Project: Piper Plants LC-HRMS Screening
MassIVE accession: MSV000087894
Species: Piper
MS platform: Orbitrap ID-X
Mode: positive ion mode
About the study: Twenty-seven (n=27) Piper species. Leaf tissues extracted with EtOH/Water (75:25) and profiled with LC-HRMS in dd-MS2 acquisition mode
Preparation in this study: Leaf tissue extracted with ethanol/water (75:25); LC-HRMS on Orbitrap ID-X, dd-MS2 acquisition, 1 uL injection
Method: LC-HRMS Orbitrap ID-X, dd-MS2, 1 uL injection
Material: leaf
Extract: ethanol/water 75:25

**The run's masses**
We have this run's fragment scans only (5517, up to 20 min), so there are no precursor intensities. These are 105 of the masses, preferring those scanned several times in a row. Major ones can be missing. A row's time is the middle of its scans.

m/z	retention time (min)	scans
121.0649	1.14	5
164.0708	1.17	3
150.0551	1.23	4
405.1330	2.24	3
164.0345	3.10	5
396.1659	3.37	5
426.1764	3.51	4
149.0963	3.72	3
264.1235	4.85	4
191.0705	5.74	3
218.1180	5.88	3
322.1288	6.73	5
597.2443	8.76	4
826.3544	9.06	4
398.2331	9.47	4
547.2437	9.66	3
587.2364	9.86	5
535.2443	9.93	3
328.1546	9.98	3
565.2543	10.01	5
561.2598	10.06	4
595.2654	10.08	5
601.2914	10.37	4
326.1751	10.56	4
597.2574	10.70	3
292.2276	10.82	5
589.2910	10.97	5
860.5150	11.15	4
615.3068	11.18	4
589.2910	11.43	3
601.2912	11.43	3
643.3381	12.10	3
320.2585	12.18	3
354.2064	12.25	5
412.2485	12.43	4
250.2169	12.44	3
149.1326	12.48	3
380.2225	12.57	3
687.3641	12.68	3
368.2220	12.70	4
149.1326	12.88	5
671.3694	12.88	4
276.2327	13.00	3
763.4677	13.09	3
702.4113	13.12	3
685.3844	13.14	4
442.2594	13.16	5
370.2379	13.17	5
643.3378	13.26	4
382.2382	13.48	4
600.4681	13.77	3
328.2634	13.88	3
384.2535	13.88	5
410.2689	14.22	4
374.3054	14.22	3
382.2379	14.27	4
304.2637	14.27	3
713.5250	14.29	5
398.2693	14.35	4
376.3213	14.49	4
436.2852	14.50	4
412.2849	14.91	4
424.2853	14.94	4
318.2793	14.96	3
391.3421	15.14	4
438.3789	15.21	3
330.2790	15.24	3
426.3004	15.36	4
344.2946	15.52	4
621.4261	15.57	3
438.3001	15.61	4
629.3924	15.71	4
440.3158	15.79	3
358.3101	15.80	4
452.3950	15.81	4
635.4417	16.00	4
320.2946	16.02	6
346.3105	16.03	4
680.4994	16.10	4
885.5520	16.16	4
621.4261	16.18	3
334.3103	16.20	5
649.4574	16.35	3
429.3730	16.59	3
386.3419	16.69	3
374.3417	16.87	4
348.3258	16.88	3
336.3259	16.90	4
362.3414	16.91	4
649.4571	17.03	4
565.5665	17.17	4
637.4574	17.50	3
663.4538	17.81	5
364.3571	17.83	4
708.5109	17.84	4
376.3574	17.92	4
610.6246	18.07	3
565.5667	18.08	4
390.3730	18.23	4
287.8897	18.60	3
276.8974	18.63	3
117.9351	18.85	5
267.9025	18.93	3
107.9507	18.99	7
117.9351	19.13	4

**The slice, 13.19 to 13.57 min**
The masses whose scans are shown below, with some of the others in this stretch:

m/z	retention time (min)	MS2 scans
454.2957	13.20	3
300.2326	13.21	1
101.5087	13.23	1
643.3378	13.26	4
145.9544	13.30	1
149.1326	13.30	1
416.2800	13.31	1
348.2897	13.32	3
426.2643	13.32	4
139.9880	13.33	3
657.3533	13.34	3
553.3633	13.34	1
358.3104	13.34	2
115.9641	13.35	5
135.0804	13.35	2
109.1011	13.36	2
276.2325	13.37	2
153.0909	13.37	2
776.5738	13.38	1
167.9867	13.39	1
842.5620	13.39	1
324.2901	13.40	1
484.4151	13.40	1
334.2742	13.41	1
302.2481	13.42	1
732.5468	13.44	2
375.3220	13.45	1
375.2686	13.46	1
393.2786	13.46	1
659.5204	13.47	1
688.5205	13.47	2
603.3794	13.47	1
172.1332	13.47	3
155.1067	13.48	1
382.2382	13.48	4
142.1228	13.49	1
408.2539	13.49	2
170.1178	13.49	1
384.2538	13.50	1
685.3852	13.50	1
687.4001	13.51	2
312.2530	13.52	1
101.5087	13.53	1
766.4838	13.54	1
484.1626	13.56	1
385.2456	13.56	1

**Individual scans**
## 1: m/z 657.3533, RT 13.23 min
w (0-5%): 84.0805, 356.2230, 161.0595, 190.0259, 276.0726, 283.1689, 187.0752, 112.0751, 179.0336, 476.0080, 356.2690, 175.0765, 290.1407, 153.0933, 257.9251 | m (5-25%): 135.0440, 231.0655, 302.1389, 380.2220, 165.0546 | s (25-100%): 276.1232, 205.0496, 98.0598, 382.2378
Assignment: Fragments with one fitting formula: 98.0598 C5H8NO+. Ranked ion formulas (unconfirmed): C31H53N4O9S+, score 0.16. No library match.

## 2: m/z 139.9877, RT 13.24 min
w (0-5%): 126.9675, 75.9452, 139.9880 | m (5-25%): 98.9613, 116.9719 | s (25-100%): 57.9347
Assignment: Reads as inorganic or metal-containing ion.

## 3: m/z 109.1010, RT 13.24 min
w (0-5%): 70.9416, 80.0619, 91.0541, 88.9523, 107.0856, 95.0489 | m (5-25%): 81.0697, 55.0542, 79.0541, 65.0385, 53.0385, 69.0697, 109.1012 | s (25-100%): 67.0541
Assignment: The ion is C8H13+.
Peak assignments: m/z 53.0385 C4H5+ loss of C4H8 | m/z 55.0542 C4H7+ loss of C4H6 | m/z 65.0385 C5H5+ loss of C3H8 | m/z 67.0541 C5H7+ loss of C3H6 | m/z 69.0697 C5H9+ loss of C3H4 | m/z 79.0541 C6H7+ loss of C2H6 | m/z 81.0697 C6H9+ loss of C2H4 | m/z 109.1012 C8H13+ (precursor)

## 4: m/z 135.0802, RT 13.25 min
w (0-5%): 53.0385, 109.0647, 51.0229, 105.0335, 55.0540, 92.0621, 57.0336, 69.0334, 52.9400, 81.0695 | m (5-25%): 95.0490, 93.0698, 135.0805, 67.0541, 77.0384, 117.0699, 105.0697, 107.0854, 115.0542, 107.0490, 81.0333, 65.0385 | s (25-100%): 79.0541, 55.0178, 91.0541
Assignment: The ion is C9H11O+.
Peak assignments: m/z 53.0385 C4H5+ loss of C5H6O | m/z 55.0178 C3H3O+ loss of C6H8 | m/z 65.0385 C5H5+ loss of C4H6O | m/z 67.0541 C5H7+ loss of C4H4O | m/z 77.0384 C6H5+ loss of C3H6O | m/z 79.0541 C6H7+ loss of C3H4O | m/z 81.0333 C5H5O+ loss of C4H6 | m/z 91.0541 C7H7+ loss of C2H4O | m/z 93.0698 C7H9+ loss of C2H2O | m/z 95.0490 C6H7O+ loss of C3H4 | m/z 105.0697 C8H9+ loss of CH2O | m/z 107.0490 C7H7O+ loss of C2H4 | m/z 107.0854 C8H11+ loss of CO | m/z 117.0699 C9H9+ loss of H2O | m/z 135.0805 C9H11O+ (precursor)

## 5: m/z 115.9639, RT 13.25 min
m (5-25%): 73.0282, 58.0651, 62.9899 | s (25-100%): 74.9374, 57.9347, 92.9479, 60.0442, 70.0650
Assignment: Reads as nickel adduct ion (NiC2H4NO+).

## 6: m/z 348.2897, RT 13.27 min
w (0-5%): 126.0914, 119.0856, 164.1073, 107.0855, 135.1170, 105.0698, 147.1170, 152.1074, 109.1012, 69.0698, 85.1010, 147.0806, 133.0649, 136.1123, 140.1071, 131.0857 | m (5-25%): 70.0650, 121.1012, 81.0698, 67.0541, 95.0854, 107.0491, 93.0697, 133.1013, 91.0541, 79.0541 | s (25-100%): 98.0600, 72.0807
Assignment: The ion is C22H38NO2+.
Peak assignments: m/z 67.0541 C5H7+ | m/z 70.0650 C4H8N+ | m/z 72.0807 C4H10N+ | m/z 79.0541 C6H7+ | m/z 81.0698 C6H9+ | m/z 91.0541 C7H7+ | m/z 93.0697 C7H9+ | m/z 95.0854 C7H11+ | m/z 98.0600 C5H8NO+ | m/z 107.0491 C7H7O+ | m/z 107.0855 C8H11+ | m/z 119.0856 C9H11+ | m/z 121.1012 C9H13+ | m/z 126.0914 C7H12NO+ | m/z 133.1013 C10H13+ | m/z 164.1073 C10H14NO+ loss of C12H24O

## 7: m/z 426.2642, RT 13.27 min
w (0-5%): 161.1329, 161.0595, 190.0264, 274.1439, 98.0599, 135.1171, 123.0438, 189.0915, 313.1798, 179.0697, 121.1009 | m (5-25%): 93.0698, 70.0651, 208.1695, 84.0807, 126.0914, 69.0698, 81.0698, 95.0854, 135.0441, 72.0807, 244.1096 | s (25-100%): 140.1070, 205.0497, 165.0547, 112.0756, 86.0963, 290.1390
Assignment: C26H36NO4+; most likely C26H35NO4 as [M+H]+. No structure assigned.
Peak assignments: m/z 69.0698 C5H9+ | m/z 70.0651 C4H8N+ | m/z 72.0807 C4H10N+ | m/z 81.0698 C6H9+ | m/z 84.0807 C5H10N+ | m/z 86.0963 C5H12N+ | m/z 93.0698 C7H9+ | m/z 95.0854 C7H11+ | m/z 112.0756 C6H10NO+ | m/z 126.0914 C7H12NO+ | m/z 135.0441 C8H7O2+ | m/z 140.1070 C8H14NO+ | m/z 161.0595 C10H9O2+ | m/z 161.1329 C12H17+ | m/z 165.0547 C9H9O3+ | m/z 205.0497 C11H9O4+ | m/z 208.1695 C13H22NO+ | m/z 290.1390 C16H20NO4+ loss of C10H16

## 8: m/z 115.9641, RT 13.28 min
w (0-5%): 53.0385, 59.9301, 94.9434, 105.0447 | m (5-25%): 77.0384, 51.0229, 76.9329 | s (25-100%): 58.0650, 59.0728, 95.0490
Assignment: No confident formula. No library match.

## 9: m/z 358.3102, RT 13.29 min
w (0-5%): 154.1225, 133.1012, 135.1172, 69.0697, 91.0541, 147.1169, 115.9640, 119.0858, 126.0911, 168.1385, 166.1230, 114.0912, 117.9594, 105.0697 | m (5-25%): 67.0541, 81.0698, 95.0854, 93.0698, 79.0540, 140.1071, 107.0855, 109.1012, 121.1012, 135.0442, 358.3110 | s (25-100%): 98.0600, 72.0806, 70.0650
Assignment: Probably FA 20:4 amide of pyrrolidine, C24H39NO, as [M+H]+.
Peak assignments: m/z 67.0541 C5H7+ | m/z 70.0650 C4H8N+ | m/z 72.0806 C4H10N+ | m/z 79.0540 C6H7+ | m/z 81.0698 C6H9+ | m/z 93.0698 C7H9+ | m/z 95.0854 C7H11+ | m/z 98.0600 C5H8NO+ | m/z 107.0855 C8H11+ | m/z 109.1012 C8H13+ | m/z 121.1012 C9H13+ | m/z 133.1012 C10H13+ | m/z 135.1172 C10H15+ | m/z 140.1071 C8H14NO+ | m/z 154.1225 C9H16NO+ | m/z 358.3110 C24H40NO+ (precursor)

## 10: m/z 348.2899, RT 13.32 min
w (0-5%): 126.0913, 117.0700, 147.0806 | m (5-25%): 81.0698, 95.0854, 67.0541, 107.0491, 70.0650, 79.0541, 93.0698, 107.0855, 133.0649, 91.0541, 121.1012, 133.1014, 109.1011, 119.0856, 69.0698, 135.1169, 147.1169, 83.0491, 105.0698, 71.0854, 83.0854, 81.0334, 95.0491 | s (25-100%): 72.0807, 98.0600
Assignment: The ion is C22H38NO2+.
Peak assignments: m/z 67.0541 C5H7+ | m/z 69.0698 C5H9+ | m/z 70.0650 C4H8N+ | m/z 71.0854 C5H11+ | m/z 72.0807 C4H10N+ | m/z 79.0541 C6H7+ | m/z 81.0334 C5H5O+ | m/z 81.0698 C6H9+ | m/z 83.0491 C5H7O+ | m/z 83.0854 C6H11+ | m/z 91.0541 C7H7+ | m/z 93.0698 C7H9+ | m/z 95.0491 C6H7O+ | m/z 95.0854 C7H11+ | m/z 98.0600 C5H8NO+ | m/z 105.0698 C8H9+ | m/z 107.0491 C7H7O+ | m/z 107.0855 C8H11+ | m/z 109.1011 C8H13+ | m/z 117.0700 C9H9+ | m/z 119.0856 C9H11+ | m/z 121.1012 C9H13+ | m/z 126.0913 C7H12NO+ | m/z 133.0649 C9H9O+ | m/z 133.1014 C10H13+ | m/z 135.1169 C10H15+ | m/z 147.0806 C10H11O+ | m/z 147.1169 C11H15+

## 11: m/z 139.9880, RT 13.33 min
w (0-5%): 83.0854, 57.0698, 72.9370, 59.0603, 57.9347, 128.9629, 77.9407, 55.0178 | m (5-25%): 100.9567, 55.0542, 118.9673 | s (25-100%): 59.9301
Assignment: Reads as inorganic or metal-containing ion. A better scan would help confirm this.

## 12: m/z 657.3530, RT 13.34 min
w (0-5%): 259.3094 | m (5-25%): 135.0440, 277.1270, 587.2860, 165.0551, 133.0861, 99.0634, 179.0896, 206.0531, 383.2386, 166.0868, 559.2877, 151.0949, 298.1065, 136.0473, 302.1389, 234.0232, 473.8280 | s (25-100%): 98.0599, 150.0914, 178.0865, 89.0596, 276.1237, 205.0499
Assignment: Fragments with one fitting formula: 150.0914 C9H12NO+, 133.0861 C6H13O3+, 98.0599 C5H8NO+, 89.0596 C4H9O2+. No confident formula. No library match.

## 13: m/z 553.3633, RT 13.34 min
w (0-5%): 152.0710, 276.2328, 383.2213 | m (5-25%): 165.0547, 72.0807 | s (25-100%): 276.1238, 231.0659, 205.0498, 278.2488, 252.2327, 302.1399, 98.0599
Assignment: Fragments with one fitting formula: 98.0599 C5H8NO+, 72.0807 C4H10N+. No confident formula. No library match.

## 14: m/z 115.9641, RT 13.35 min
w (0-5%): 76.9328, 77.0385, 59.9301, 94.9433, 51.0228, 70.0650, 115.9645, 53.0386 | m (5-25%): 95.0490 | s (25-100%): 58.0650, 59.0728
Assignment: No confident formula. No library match.

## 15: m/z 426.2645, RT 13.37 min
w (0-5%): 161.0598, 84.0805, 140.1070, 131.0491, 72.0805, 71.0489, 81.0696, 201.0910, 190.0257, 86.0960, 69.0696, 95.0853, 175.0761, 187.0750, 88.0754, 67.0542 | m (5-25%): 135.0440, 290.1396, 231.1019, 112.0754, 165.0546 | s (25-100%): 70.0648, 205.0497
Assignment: C26H36NO4+; most likely C26H35NO4 as [M+H]+. No structure assigned. A better scan would help confirm this.
Peak assignments: m/z 70.0648 C4H8N+ | m/z 112.0754 C6H10NO+ | m/z 135.0440 C8H7O2+ | m/z 161.0598 C10H9O2+ | m/z 165.0546 C9H9O3+ | m/z 205.0497 C11H9O4+ | m/z 231.1019 C14H15O3+ loss of C12H21NO | m/z 290.1396 C16H20NO4+ loss of C10H16

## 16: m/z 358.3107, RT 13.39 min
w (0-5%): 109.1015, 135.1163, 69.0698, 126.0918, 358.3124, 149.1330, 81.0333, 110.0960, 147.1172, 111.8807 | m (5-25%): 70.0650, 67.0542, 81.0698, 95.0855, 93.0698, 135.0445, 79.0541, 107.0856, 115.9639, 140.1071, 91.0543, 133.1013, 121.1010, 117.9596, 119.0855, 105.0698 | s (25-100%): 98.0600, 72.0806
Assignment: Probably FA 20:4 amide of pyrrolidine, C24H39NO, as [M+H]+.
Peak assignments: m/z 67.0542 C5H7+ | m/z 69.0698 C5H9+ | m/z 70.0650 C4H8N+ | m/z 72.0806 C4H10N+ | m/z 79.0541 C6H7+ | m/z 81.0698 C6H9+ | m/z 91.0543 C7H7+ | m/z 93.0698 C7H9+ | m/z 95.0855 C7H11+ | m/z 98.0600 C5H8NO+ | m/z 105.0698 C8H9+ | m/z 107.0856 C8H11+ | m/z 109.1015 C8H13+ | m/z 119.0855 C9H11+ | m/z 121.1010 C9H13+ | m/z 126.0918 C7H12NO+ | m/z 133.1013 C10H13+ | m/z 135.1163 C10H15+ | m/z 140.1071 C8H14NO+ | m/z 358.3124 C24H40NO+ (precursor)

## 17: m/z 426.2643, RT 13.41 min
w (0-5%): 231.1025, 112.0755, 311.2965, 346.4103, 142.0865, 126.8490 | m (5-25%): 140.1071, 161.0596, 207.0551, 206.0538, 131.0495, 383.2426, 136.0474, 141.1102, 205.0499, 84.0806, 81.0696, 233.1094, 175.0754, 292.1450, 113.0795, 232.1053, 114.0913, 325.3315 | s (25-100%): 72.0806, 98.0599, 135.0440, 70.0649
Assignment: C26H36NO4+; most likely C26H35NO4 as [M+H]+. No structure assigned. Likely class: Benzodioxoles.
Peak assignments: m/z 70.0649 C4H8N+ | m/z 72.0806 C4H10N+ | m/z 81.0696 C6H9+ | m/z 84.0806 C5H10N+ | m/z 98.0599 C5H8NO+ | m/z 112.0755 C6H10NO+ | m/z 114.0913 C6H12NO+ | m/z 131.0495 C9H7O+ | m/z 135.0440 C8H7O2+ | m/z 140.1071 C8H14NO+ | m/z 142.0865 C7H12NO2+ | m/z 161.0596 C10H9O2+ | m/z 175.0754 C11H11O2+ | m/z 205.0499 C11H9O4+

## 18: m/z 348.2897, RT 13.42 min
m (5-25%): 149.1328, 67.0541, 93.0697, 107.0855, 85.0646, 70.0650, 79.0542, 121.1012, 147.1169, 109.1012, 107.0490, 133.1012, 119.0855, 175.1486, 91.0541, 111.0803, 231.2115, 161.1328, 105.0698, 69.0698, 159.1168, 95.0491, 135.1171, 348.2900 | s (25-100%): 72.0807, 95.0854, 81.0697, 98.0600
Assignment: The ion is C22H38NO2+.
Peak assignments: m/z 67.0541 C5H7+ | m/z 69.0698 C5H9+ | m/z 70.0650 C4H8N+ | m/z 72.0807 C4H10N+ | m/z 79.0542 C6H7+ | m/z 81.0697 C6H9+ | m/z 85.0646 C5H9O+ | m/z 91.0541 C7H7+ | m/z 93.0697 C7H9+ | m/z 95.0491 C6H7O+ | m/z 95.0854 C7H11+ | m/z 98.0600 C5H8NO+ | m/z 105.0698 C8H9+ | m/z 107.0490 C7H7O+ | m/z 107.0855 C8H11+ | m/z 109.1012 C8H13+ | m/z 111.0803 C7H11O+ | m/z 119.0855 C9H11+ | m/z 121.1012 C9H13+ | m/z 133.1012 C10H13+ | m/z 135.1171 C10H15+ | m/z 147.1169 C11H15+ | m/z 149.1328 C11H17+ loss of C11H21NO2 | m/z 159.1168 C12H15+ loss of C10H23NO2 | m/z 161.1328 C12H17+ loss of C10H21NO2 | m/z 175.1486 C13H19+ loss of C9H19NO2 | m/z 231.2115 C17H27+ loss of C5H11NO2 | m/z 348.2900 C22H38NO2+ (precursor)

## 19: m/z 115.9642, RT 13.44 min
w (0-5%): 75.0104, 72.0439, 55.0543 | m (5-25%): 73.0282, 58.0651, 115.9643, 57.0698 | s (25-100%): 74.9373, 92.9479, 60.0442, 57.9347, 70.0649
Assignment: Reads as nickel adduct ion (NiC2H4NO+).

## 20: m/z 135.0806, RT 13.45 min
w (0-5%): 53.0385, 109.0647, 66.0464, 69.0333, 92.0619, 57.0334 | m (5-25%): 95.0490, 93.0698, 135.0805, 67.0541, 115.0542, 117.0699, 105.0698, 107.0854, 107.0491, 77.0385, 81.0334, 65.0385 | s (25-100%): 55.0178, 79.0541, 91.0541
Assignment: The ion is C9H11O+.
Peak assignments: m/z 55.0178 C3H3O+ loss of C6H8 | m/z 65.0385 C5H5+ loss of C4H6O | m/z 67.0541 C5H7+ loss of C4H4O | m/z 77.0385 C6H5+ loss of C3H6O | m/z 79.0541 C6H7+ loss of C3H4O | m/z 81.0334 C5H5O+ loss of C4H6 | m/z 91.0541 C7H7+ loss of C2H4O | m/z 93.0698 C7H9+ loss of C2H2O | m/z 95.0490 C6H7O+ loss of C3H4 | m/z 105.0698 C8H9+ loss of CH2O | m/z 107.0491 C7H7O+ loss of C2H4 | m/z 107.0854 C8H11+ loss of CO | m/z 117.0699 C9H9+ loss of H2O | m/z 135.0805 C9H11O+ (precursor)

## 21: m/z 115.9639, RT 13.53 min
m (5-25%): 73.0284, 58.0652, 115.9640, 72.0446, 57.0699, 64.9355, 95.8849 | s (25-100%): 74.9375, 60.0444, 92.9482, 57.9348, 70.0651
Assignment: Reads as nickel adduct ion (NiC2H4NO+).

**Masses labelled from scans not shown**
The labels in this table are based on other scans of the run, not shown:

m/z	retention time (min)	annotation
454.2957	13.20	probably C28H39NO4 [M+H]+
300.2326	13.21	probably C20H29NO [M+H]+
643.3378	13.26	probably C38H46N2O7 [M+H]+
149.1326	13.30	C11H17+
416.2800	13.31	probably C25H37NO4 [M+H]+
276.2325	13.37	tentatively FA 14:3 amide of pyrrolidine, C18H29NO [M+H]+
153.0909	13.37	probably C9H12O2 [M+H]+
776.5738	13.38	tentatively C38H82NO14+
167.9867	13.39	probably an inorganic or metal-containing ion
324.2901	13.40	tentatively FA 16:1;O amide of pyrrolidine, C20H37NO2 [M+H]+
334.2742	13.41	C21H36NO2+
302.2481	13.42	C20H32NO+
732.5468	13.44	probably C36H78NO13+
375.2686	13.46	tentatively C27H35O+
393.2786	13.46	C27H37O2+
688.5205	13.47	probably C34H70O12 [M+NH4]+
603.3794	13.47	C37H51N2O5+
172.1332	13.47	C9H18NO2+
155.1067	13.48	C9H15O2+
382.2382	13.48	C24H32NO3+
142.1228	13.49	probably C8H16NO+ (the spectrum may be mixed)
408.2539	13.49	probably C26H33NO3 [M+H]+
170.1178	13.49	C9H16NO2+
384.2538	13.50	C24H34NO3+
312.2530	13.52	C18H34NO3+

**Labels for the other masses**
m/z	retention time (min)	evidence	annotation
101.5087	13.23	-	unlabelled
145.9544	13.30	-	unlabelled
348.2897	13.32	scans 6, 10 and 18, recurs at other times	C22H38NO2+ (perhaps background, or a peak's tail)
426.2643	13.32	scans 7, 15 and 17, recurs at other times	probably C26H35NO4 [M+H]+ (perhaps background, or a peak's tail)
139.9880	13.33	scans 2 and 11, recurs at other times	probably an inorganic or metal-containing ion (perhaps background, or a peak's tail)
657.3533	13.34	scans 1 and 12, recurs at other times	unlabelled (perhaps background, or a peak's tail)
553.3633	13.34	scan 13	unlabelled
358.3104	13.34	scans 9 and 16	likely FA 20:4 amide of pyrrolidine, C24H39NO [M+H]+
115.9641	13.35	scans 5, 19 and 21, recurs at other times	probably a nickel adduct ion (perhaps background, or a peak's tail)
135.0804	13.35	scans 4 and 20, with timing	probably [M+H-H2O]+ of the molecule that gives 153.0909 (C9H12O2)
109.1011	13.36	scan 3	C8H13+
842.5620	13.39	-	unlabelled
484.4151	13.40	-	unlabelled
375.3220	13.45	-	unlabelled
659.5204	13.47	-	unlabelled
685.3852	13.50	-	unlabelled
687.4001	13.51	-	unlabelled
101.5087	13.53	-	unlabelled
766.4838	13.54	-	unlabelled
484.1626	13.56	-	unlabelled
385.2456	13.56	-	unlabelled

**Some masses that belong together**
- At 13.37 min, 2 masses probably come from one molecule, C9H12O2: 153.0909 [M+H]+ and 135.0804 [M+H-H2O]+.